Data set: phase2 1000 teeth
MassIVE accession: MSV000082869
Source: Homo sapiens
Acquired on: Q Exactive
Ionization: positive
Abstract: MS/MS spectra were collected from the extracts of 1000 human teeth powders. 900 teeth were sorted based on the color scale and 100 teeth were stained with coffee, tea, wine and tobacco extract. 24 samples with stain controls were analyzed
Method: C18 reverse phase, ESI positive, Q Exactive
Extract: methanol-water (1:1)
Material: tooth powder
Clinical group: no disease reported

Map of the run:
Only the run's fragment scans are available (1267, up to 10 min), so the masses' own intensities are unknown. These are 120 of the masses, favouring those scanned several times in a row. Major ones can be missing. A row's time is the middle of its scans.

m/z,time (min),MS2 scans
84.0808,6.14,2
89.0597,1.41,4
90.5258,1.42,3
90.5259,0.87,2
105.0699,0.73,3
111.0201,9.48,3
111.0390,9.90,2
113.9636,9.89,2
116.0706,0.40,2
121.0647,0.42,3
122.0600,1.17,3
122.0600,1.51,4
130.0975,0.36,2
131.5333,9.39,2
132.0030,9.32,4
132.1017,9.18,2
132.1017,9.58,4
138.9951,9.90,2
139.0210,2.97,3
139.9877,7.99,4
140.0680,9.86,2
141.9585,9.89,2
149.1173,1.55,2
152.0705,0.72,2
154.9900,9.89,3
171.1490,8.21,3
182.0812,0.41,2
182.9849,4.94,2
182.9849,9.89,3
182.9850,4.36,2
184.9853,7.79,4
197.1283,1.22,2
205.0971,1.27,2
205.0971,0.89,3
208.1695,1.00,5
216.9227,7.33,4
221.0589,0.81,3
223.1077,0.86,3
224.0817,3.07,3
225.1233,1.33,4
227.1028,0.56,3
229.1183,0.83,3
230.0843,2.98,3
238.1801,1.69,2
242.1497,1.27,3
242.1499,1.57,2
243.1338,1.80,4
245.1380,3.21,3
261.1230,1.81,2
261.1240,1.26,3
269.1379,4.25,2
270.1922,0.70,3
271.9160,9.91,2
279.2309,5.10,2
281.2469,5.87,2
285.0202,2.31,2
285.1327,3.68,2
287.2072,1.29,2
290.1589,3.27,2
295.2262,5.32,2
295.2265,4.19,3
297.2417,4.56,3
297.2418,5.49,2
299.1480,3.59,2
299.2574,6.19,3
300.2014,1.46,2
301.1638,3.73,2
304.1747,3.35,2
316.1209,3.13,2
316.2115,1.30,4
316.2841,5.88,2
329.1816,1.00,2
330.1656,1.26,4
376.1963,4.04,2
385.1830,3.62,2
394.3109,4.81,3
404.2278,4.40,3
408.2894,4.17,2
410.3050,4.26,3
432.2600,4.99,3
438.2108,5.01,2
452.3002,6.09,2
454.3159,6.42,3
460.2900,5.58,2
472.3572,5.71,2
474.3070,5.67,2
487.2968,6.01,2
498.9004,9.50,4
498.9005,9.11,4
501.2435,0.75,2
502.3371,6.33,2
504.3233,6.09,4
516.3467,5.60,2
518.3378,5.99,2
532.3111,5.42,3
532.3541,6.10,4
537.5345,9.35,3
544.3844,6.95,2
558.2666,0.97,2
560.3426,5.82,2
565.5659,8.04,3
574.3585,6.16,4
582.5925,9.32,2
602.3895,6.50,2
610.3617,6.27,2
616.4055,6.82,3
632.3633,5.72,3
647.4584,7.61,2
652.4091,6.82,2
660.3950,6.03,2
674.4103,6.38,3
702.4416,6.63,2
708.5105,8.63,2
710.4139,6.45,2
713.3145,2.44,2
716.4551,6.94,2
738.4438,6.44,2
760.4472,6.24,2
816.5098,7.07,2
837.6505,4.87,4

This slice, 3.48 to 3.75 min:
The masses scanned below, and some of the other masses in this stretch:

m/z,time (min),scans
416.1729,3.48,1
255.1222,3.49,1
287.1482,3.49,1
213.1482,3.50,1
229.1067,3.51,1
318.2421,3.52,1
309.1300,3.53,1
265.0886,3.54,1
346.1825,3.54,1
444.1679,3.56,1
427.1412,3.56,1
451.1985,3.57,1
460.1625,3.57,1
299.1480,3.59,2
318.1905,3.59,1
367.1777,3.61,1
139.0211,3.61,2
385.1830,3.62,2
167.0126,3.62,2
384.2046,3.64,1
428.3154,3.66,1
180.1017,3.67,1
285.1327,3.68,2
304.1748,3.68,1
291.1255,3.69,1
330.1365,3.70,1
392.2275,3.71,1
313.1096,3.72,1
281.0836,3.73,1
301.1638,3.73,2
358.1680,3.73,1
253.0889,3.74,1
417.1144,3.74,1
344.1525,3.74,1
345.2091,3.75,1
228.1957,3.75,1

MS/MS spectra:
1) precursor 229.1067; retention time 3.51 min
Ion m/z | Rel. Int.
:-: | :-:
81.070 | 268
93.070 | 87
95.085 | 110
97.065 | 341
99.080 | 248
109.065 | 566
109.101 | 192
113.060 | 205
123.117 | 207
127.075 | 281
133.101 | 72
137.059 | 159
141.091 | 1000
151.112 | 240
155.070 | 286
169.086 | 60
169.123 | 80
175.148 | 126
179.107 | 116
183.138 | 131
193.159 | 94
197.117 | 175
Ion C11H17O5+, likely [M+H]+ of C11H16O5; structure open. (p = 0.84).
Annotated peaks:
m/z 169.086 C9H13O3+ (loss of C2H4O2)
m/z 155.070 C8H11O3+ (loss of C3H6O2)
m/z 151.112 C10H15O+ (loss of CH2O4)
m/z 141.091 C8H13O2+ (loss of C3H4O3)
m/z 137.059 C8H9O2+ (loss of C3H8O3)
m/z 133.101 C10H13+ (loss of CH4O5)
m/z 127.075 C7H11O2+ (loss of C4H6O3)
m/z 123.117 C9H15+ (loss of C2H2O5)
m/z 113.060 C6H9O2+ (loss of C5H8O3)
m/z 109.101 C8H13+ (loss of C3H4O5)
m/z 109.065 C7H9O+ (loss of C4H8O4)
m/z 99.080 C6H11O+ (loss of C5H6O4)
m/z 97.065 C6H9O+ (loss of C5H8O4)
m/z 95.085 C7H11+ (loss of C4H6O5)
m/z 93.070 C7H9+ (loss of C4H8O5)
m/z 81.070 C6H9+ (loss of C5H8O5)

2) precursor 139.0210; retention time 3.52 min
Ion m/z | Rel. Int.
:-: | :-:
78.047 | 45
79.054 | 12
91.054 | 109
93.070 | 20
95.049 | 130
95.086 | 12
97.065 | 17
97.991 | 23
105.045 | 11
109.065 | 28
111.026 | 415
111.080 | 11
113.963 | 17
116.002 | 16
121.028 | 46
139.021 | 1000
The ion is C7H7OS+. (p = 0.99).
Annotated peaks:
m/z 139.021 C7H7OS+ (precursor)
m/z 111.026 C6H7S+ (loss of CO)
m/z 95.049 C6H7O+ (loss of CS)
m/z 91.054 C7H7+ (loss of OS)
m/z 78.047 C6H6+•

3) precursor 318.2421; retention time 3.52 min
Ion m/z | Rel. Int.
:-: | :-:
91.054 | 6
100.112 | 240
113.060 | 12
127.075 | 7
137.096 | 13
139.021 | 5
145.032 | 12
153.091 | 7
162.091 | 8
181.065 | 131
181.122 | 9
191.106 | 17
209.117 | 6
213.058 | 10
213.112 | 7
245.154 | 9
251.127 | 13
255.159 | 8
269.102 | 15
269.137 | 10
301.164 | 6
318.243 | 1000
Ion C20H32NO2+, likely [M+H]+ of C20H31NO2; structure open. (p = 0.90).
Ranked candidates for C20H31NO2 [M+H]+:
drofenine, CCN(CC)CCOC(=O)C(c1ccccc1)C1CCCCC1: 0.39
not listed: 0.61
Annotated peaks:
m/z 318.243 C20H32NO2+ (precursor)
m/z 191.106 C12H15O2+ (loss of C8H17N)
m/z 137.096 C9H13O+ (loss of C11H19NO)
m/z 113.060 C6H9O2+
m/z 100.112 C6H14N+

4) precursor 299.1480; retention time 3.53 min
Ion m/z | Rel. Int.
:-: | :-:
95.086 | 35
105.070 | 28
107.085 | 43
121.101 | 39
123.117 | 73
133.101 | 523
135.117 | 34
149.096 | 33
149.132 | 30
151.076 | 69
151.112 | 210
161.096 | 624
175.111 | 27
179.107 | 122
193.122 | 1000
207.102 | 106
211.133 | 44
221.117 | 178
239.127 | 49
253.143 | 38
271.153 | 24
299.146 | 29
Ion C15H23O6+, likely [M+H]+ of C15H22O6; structure open. (p = 0.91).
Annotated peaks:
m/z 299.146 C15H23O6+ (precursor)
m/z 239.127 C13H19O4+ (loss of C2H4O2)
m/z 221.117 C13H17O3+ (loss of C2H6O3)
m/z 211.133 C12H19O3+ (loss of C3H4O3)
m/z 207.102 C12H15O3+ (loss of C3H8O3)
m/z 193.122 C12H17O2+ (loss of C3H6O4)
m/z 179.107 C11H15O2+ (loss of C4H8O4)
m/z 161.096 C11H13O+ (loss of C4H10O5)
m/z 151.112 C10H15O+ (loss of C5H8O5)
m/z 151.076 C9H11O2+ (loss of C6H12O4)
m/z 133.101 C10H13+ (loss of C5H10O6)
m/z 123.117 C9H15+ (loss of C6H8O6)
m/z 107.085 C8H11+ (loss of C7H12O6)

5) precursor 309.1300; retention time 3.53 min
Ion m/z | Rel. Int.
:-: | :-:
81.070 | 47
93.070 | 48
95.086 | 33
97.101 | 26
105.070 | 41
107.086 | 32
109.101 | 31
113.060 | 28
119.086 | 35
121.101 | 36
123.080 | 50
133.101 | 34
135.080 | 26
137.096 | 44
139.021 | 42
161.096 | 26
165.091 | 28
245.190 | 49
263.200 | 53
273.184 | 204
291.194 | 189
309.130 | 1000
Ion formula probably C14H22NaO6+. Another ion of the same compound would help confirm this. (p = 0.73).
Annotated peaks:
m/z 309.130 C14H22NaO6+ (precursor)
m/z 165.091 C10H13O2+ (loss of C4H9NaO4)
m/z 161.096 C11H13O+
m/z 137.096 C9H13O+ (loss of C5H9NaO5)
m/z 135.080 C9H11O+ (loss of C5H11NaO5)
m/z 133.101 C10H13+ (loss of C4H9NaO6)
m/z 123.080 C8H11O+ (loss of C6H11NaO5)
m/z 121.101 C9H13+ (loss of C5H9NaO6)
m/z 119.086 C9H11+ (loss of C5H11NaO6)
m/z 113.060 C6H9O2+ (loss of C8H13NaO4)
m/z 109.101 C8H13+
m/z 107.086 C8H11+
m/z 105.070 C8H9+
m/z 97.101 C7H13+
m/z 95.086 C7H11+
m/z 93.070 C7H9+
m/z 81.070 C6H9+

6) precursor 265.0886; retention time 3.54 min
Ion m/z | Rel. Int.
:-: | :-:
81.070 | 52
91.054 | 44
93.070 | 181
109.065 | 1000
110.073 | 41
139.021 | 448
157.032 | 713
Ion C14H17O3S+, likely [M+H]+ of C14H16O3S; structure open. (p = 0.95). Likely class: Benzene and substituted derivatives.
Annotated peaks:
m/z 157.032 C7H9O2S+ (loss of C7H8O)
m/z 139.021 C7H7OS+ (loss of C7H10O2)
m/z 109.065 C7H9O+ (loss of C7H8O2S)
m/z 93.070 C7H9+ (loss of C7H8O3S)
m/z 91.054 C7H7+ (loss of C7H10O3S)
m/z 81.070 C6H9+ (loss of C8H8O3S)

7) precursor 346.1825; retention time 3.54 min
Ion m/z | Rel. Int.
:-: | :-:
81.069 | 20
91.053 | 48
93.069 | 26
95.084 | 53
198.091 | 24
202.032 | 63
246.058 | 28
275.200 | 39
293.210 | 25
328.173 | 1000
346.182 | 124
Ion formula probably C20H28NO2S+. (p = 0.79).
Annotated peaks:
m/z 346.182 C20H28NO2S+ (precursor)
m/z 328.173 C20H26NOS+ (loss of H2O)
m/z 202.032 C11H8NOS+ (loss of C9H20O)

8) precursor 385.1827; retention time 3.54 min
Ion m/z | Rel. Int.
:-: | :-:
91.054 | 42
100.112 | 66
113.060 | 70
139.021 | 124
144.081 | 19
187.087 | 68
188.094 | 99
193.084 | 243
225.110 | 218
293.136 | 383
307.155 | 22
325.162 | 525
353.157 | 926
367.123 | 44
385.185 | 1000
Ion C17H30NaO8+, likely [M+Na]+ of C17H30O8; structure open. (p = 0.74).
Annotated peaks:
m/z 385.185 C17H30NaO8+ (precursor)
m/z 353.157 C16H26NaO7+ (loss of CH4O)
m/z 325.162 C15H26NaO6+ (loss of C2H4O2)
m/z 293.136 C14H22NaO5+ (loss of C3H8O3)
m/z 225.110 C10H18NaO4+ (loss of C7H12O4)
m/z 193.084 C9H14NaO3+ (loss of C8H16O5)
m/z 113.060 C6H9O2+
m/z 91.054 C7H7+

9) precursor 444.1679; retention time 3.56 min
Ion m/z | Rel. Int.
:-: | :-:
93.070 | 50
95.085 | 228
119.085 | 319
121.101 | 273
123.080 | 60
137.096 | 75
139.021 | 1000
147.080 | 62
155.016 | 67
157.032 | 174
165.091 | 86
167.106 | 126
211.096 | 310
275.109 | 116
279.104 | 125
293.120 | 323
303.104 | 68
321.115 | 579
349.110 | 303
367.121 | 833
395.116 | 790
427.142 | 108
Mass differences fit NH3 to 427.142. Formula candidates: C20H30NO8S+, score 0.89. The first would be C20H26O8S as [M+NH4]+. Assuming C20H30NO8S+: assigned ions: 427.142 C20H27O8S+, 395.116 C19H23O7S+, 367.121 C18H23O6S+, 349.110 C18H21O5S+, 321.115 C17H21O4S+, 303.104 C17H19O3S+, 293.120 C16H21O3S+, 279.104 C15H19O3S+, 275.109 C16H19O2S+, 211.096 C11H15O4+, 167.106 C10H15O2+, 165.091 C10H13O2+, 157.032 C7H9O2S+, 155.016 C7H7O2S+, 147.080 C10H11O+, 139.021 C7H7OS+, 137.096 C9H13O+, 123.080 C8H11O+, 121.101 C9H13+, 119.085 C9H11+, 95.085 C7H11+, 93.070 C7H9+. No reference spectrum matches.

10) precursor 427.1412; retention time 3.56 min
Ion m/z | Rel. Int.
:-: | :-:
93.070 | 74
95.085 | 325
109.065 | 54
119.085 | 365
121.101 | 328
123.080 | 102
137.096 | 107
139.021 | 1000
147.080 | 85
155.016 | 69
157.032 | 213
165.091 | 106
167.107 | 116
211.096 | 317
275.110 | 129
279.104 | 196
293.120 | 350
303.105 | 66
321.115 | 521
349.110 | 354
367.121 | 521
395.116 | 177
Mass differences fit CH4O to 395.116, C2H4O2 to 367.121. Formula candidates: C20H27O8S+, score 0.73. The first would be C20H26O8S as [M+H]+. Assuming C20H27O8S+: peaks explained: 395.116 C19H23O7S+, 367.121 C18H23O6S+, 349.110 C18H21O5S+, 321.115 C17H21O4S+, 303.105 C17H19O3S+, 293.120 C16H21O3S+, 279.104 C15H19O3S+, 275.110 C16H19O2S+, 211.096 C11H15O4+, 167.107 C10H15O2+, 165.091 C10H13O2+, 157.032 C7H9O2S+, 155.016 C7H7O2S+, 147.080 C10H11O+, 139.021 C7H7OS+, 137.096 C9H13O+, 123.080 C8H11O+, 121.101 C9H13+, 119.085 C9H11+, 109.065 C7H9O+, 95.085 C7H11+, 93.070 C7H9+. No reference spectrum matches.

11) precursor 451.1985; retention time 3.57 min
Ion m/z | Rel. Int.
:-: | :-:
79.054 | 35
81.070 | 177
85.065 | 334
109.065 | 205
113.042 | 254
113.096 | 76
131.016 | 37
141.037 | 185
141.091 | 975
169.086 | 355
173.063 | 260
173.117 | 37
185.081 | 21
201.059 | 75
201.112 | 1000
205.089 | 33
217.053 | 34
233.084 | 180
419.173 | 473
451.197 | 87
Mass differences fit CH4O to 419.173. Low-mass fragments fit 141.091 C8H13O2+, 113.096 C7H13O+, 109.065 C7H9O+, 85.065 C5H9O+, 81.070 C6H9+. Formula candidates: C20H35O9S+, score 0.13. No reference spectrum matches.

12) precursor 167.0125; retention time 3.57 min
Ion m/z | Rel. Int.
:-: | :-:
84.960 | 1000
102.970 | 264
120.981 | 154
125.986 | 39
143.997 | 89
Likely inorganic or metal-containing ion. (p = 0.80)

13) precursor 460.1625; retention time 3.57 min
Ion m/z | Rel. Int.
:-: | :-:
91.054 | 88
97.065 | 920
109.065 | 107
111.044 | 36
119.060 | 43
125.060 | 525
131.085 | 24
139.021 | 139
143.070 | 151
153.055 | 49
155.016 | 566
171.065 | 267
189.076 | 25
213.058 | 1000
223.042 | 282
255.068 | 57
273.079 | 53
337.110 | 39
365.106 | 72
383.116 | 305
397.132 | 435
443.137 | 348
Mass differences fit NH3 to 443.137. Formula candidates: C20H30NO9S+, score 0.89. The first would be C20H26O9S as [M+NH4]+. Assuming C20H30NO9S+: fragment formulas: 443.137 C20H27O9S+, 397.132 C19H25O7S+, 383.116 C18H23O7S+, 365.106 C18H21O6S+, 273.079 C12H17O5S+, 255.068 C12H15O4S+, 223.042 C11H11O3S+, 213.058 C10H13O3S+, 171.065 C8H11O4+, 155.016 C7H7O2S+, 153.055 C8H9O3+, 143.070 C7H11O3+, 139.021 C7H7OS+, 125.060 C7H9O2+, 109.065 C7H9O+, 97.065 C6H9O+, 91.054 C7H7+. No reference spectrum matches.

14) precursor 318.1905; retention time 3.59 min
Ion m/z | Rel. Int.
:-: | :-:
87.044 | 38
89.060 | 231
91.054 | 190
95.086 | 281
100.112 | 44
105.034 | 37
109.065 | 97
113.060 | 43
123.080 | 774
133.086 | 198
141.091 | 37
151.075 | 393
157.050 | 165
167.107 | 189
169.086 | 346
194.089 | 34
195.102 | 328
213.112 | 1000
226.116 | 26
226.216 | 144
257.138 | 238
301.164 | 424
Ion C15H28NO6+, likely [M+NH4]+ of C15H24O6; structure open. (p = 0.86).
Annotated peaks:
m/z 301.164 C15H25O6+ (loss of NH3)
m/z 257.138 C13H21O5+ (loss of C2H7NO)
m/z 213.112 C11H17O4+ (loss of C4H11NO2)
m/z 169.086 C9H13O3+ (loss of C6H15NO3)
m/z 167.107 C10H15O2+ (loss of C5H13NO4)
m/z 157.050 C7H9O4+ (loss of C8H19NO2)
m/z 151.075 C9H11O2+
m/z 133.086 C6H13O3+ (loss of C9H15NO3)
m/z 123.080 C8H11O+ (loss of C7H17NO5)
m/z 113.060 C6H9O2+
m/z 109.065 C7H9O+
m/z 95.086 C7H11+
m/z 91.054 C7H7+
m/z 89.060 C4H9O2+

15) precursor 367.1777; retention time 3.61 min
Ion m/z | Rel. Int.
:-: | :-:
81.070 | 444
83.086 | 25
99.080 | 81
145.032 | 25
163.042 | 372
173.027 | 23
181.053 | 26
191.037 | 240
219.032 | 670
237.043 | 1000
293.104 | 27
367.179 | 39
Low-mass fragments fit 99.080 C6H11O+, 81.070 C6H9+. Formula candidates: C16H31O7S+, score 0.38; C20H23N4O3+, score 0.12. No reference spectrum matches.

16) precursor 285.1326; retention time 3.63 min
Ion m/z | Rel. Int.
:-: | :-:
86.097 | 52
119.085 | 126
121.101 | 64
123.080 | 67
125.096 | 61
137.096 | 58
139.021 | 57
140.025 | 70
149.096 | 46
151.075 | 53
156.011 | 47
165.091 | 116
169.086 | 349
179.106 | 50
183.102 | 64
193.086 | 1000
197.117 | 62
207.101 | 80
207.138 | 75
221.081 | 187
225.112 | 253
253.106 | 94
Ion C14H21O6+, likely [M+H]+ of C14H20O6; structure open. (p = 0.87).
Ranked candidates for C14H20O6 [M+H]+:
COC(=O)C1C(=O)C(C)(C)C(C(=O)OC)C(=O)C1(C)C: 0.05
COC(=O)C1C(C)(C(C)=O)C(C(=O)OC)C1(C)C(C)=O: 0.05
not listed: 0.90
Annotated peaks:
m/z 253.106 C13H17O5+ (loss of CH4O)
m/z 225.112 C12H17O4+ (loss of C2H4O2)
m/z 221.081 C12H13O4+
m/z 207.138 C13H19O2+ (loss of CH2O4)
m/z 207.101 C12H15O3+ (loss of C2H6O3)
m/z 197.117 C11H17O3+ (loss of C3H4O3)
m/z 193.086 C11H13O3+ (loss of C3H8O3)
m/z 183.102 C10H15O3+ (loss of C4H6O3)
m/z 179.106 C11H15O2+ (loss of C3H6O4)
m/z 169.086 C9H13O3+ (loss of C5H8O3)
m/z 165.091 C10H13O2+ (loss of C4H8O4)
m/z 151.075 C9H11O2+ (loss of C5H10O4)
m/z 149.096 C10H13O+ (loss of C4H8O5)
m/z 137.096 C9H13O+ (loss of C5H8O5)
m/z 125.096 C8H13O+ (loss of C6H8O5)
m/z 123.080 C8H11O+ (loss of C6H10O5)
m/z 121.101 C9H13+ (loss of C5H8O6)
m/z 119.085 C9H11+ (loss of C5H10O6)

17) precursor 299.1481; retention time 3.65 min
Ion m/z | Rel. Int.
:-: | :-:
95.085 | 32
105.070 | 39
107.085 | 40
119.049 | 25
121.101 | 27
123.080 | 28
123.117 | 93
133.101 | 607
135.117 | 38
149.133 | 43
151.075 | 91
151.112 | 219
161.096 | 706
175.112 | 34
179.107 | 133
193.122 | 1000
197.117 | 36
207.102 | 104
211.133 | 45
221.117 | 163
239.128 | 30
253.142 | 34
Ion C15H23O6+, likely [M+H]+ of C15H22O6; structure open. (p = 0.91).
Annotated peaks:
m/z 221.117 C13H17O3+ (loss of C2H6O3)
m/z 211.133 C12H19O3+ (loss of C3H4O3)
m/z 207.102 C12H15O3+ (loss of C3H8O3)
m/z 193.122 C12H17O2+ (loss of C3H6O4)
m/z 179.107 C11H15O2+ (loss of C4H8O4)
m/z 161.096 C11H13O+ (loss of C4H10O5)
m/z 151.112 C10H15O+ (loss of C5H8O5)
m/z 151.075 C9H11O2+ (loss of C6H12O4)
m/z 149.133 C11H17+ (loss of C4H6O6)
m/z 133.101 C10H13+ (loss of C5H10O6)
m/z 123.117 C9H15+ (loss of C6H8O6)
m/z 107.085 C8H11+ (loss of C7H12O6)

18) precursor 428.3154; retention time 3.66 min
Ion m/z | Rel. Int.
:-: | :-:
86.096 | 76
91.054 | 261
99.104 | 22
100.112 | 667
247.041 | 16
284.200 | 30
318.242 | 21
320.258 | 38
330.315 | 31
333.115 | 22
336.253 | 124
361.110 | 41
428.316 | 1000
Ion formula probably C27H42NO3+. (p = 0.87).
Annotated peaks:
m/z 428.316 C27H42NO3+ (precursor)
m/z 336.253 C20H34NO3+ (loss of C7H8)
m/z 330.315 C23H40N+ (loss of C4H2O3)
m/z 320.258 C20H34NO2+ (loss of C7H8O)
m/z 284.200 C19H26NO+ (loss of C8H16O2)
m/z 100.112 C6H14N+
m/z 91.054 C7H7+
m/z 86.096 C5H12N+

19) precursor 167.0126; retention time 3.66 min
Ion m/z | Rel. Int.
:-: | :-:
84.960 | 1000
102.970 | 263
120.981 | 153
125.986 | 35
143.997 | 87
Likely inorganic or metal-containing ion. (p = 0.80)

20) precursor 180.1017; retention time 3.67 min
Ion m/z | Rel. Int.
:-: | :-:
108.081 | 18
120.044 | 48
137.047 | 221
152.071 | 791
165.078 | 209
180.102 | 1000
Tentatively ethyl 4-(methylamino)benzoate, CCOC(=O)c1ccc(NC)cc1 (C10H13NO2, [M+H]+). (p = 0.54). Likely class: Benzene and substituted derivatives.
Ranked candidates for C10H13NO2 [M+H]+:
ethyl 4-(methylamino)benzoate, CCOC(=O)c1ccc(NC)cc1: 0.54
not listed: 0.46
Annotated peaks:
m/z 180.102 C10H14NO2+ (precursor)
m/z 165.078 C9H11NO2+•
m/z 152.071 C8H10NO2+ (loss of C2H4)
m/z 137.047 C7H7NO2+•
m/z 120.044 C7H6NO+ (loss of C3H8O)

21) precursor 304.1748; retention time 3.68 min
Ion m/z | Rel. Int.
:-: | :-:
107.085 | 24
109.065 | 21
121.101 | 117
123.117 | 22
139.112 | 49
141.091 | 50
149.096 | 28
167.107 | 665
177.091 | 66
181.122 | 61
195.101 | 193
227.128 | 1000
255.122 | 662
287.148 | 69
The ion is C14H26NO6+. (p = 1.00).
Annotated peaks:
m/z 287.148 C14H23O6+ (loss of NH3)
m/z 255.122 C13H19O5+
m/z 227.128 C12H19O4+ (loss of C2H7NO2)
m/z 195.101 C11H15O3+
m/z 181.122 C11H17O2+ (loss of C3H9NO4)
m/z 177.091 C11H13O2+
m/z 167.107 C10H15O2+ (loss of C4H11NO4)
m/z 141.091 C8H13O2+ (loss of C6H13NO4)
m/z 139.112 C9H15O+ (loss of C5H11NO5)
m/z 121.101 C9H13+ (loss of C5H13NO6)

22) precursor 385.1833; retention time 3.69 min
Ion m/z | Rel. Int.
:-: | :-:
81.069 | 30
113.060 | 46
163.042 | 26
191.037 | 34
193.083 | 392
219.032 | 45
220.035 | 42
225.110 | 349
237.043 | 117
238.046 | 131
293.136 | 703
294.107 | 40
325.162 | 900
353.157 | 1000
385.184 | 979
Ion C17H30NaO8+, likely [M+Na]+ of C17H30O8; structure open. (p = 0.75).
Annotated peaks:
m/z 385.184 C17H30NaO8+ (precursor)
m/z 353.157 C16H26NaO7+ (loss of CH4O)
m/z 325.162 C15H26NaO6+ (loss of C2H4O2)
m/z 293.136 C14H22NaO5+ (loss of C3H8O3)
m/z 225.110 C10H18NaO4+ (loss of C7H12O4)
m/z 193.083 C9H14NaO3+ (loss of C8H16O5)
m/z 113.060 C6H9O2+

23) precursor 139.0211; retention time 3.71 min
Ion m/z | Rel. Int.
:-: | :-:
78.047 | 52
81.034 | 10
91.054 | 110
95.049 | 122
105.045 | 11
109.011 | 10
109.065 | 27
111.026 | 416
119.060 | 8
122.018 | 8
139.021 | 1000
The ion is C7H7OS+. (p = 0.99).
Annotated peaks:
m/z 139.021 C7H7OS+ (precursor)
m/z 111.026 C6H7S+ (loss of CO)
m/z 95.049 C6H7O+ (loss of CS)
m/z 91.054 C7H7+ (loss of OS)
m/z 78.047 C6H6+•

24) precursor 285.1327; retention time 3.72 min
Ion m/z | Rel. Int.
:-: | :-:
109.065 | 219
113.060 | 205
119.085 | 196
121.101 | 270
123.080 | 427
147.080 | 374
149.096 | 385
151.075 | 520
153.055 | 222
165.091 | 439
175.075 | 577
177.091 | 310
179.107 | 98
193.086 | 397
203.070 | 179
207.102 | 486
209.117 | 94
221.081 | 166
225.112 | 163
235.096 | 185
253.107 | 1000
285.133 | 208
Ion C14H21O6+, likely [M+H]+ of C14H20O6; structure open. (p = 0.90).
Annotated peaks:
m/z 285.133 C14H21O6+ (precursor)
m/z 253.107 C13H17O5+ (loss of CH4O)
m/z 235.096 C13H15O4+
m/z 225.112 C12H17O4+ (loss of C2H4O2)
m/z 221.081 C12H13O4+
m/z 209.117 C12H17O3+ (loss of C2H4O3)
m/z 207.102 C12H15O3+ (loss of C2H6O3)
m/z 203.070 C12H11O3+
m/z 193.086 C11H13O3+ (loss of C3H8O3)
m/z 179.107 C11H15O2+ (loss of C3H6O4)
m/z 177.091 C11H13O2+ (loss of C3H8O4)
m/z 175.075 C11H11O2+
m/z 165.091 C10H13O2+ (loss of C4H8O4)
m/z 153.055 C8H9O3+ (loss of C6H12O3)
m/z 151.075 C9H11O2+ (loss of C5H10O4)
m/z 149.096 C10H13O+ (loss of C4H8O5)
m/z 147.080 C10H11O+ (loss of C4H10O5)
m/z 123.080 C8H11O+ (loss of C6H10O5)
m/z 121.101 C9H13+ (loss of C5H8O6)
m/z 119.085 C9H11+ (loss of C5H10O6)
m/z 113.060 C6H9O2+ (loss of C8H12O4)
m/z 109.065 C7H9O+ (loss of C7H12O5)

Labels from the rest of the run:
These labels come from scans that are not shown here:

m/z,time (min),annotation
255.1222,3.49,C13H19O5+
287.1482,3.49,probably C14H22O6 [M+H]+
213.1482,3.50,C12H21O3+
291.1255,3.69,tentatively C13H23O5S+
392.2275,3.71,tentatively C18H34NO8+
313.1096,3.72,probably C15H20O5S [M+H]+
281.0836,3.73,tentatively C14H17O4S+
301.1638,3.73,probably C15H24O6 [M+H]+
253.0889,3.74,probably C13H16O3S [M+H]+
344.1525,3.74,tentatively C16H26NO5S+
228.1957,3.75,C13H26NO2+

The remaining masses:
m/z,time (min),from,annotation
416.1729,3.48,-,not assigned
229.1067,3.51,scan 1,probably C11H16O5 [M+H]+
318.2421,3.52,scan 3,probably C20H31NO2 [M+H]+
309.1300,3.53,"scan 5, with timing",probably [M+Na]+ of the molecule that gives 287.1482 (C14H22O6)
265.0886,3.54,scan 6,probably C14H16O3S [M+H]+
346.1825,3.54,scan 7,tentatively C20H28NO2S+
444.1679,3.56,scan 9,not assigned
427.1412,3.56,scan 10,not assigned
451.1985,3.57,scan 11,not assigned
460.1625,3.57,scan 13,not assigned
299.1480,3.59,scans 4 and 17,probably C15H22O6 [M+H]+
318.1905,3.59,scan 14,probably C15H24O6 [M+NH4]+
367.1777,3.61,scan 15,not assigned
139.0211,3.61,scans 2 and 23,C7H7OS+
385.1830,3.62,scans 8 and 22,probably C17H30O8 [M+Na]+
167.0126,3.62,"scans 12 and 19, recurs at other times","probably an inorganic or metal-containing ion (perhaps background, or a peak's tail)"
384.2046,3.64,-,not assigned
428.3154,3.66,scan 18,tentatively C27H42NO3+
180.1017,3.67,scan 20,"tentatively ethyl 4-(methylamino)benzoate, C10H13NO2 [M+H]+"
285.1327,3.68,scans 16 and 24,probably C14H20O6 [M+H]+
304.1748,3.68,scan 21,C14H26NO6+
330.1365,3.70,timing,probably [M+NH4]+ of the molecule that gives 313.1096 (C15H20O5S)
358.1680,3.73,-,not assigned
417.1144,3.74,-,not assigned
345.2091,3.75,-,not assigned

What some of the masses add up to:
- At 3.49 min, 2 masses probably come from one molecule, C14H22O6: 287.1482 [M+H]+ and 309.1300 [M+Na]+.
- At 3.72 min, 2 masses probably come from one molecule, C15H20O5S: 313.1096 [M+H]+ and 330.1365 [M+NH4]+.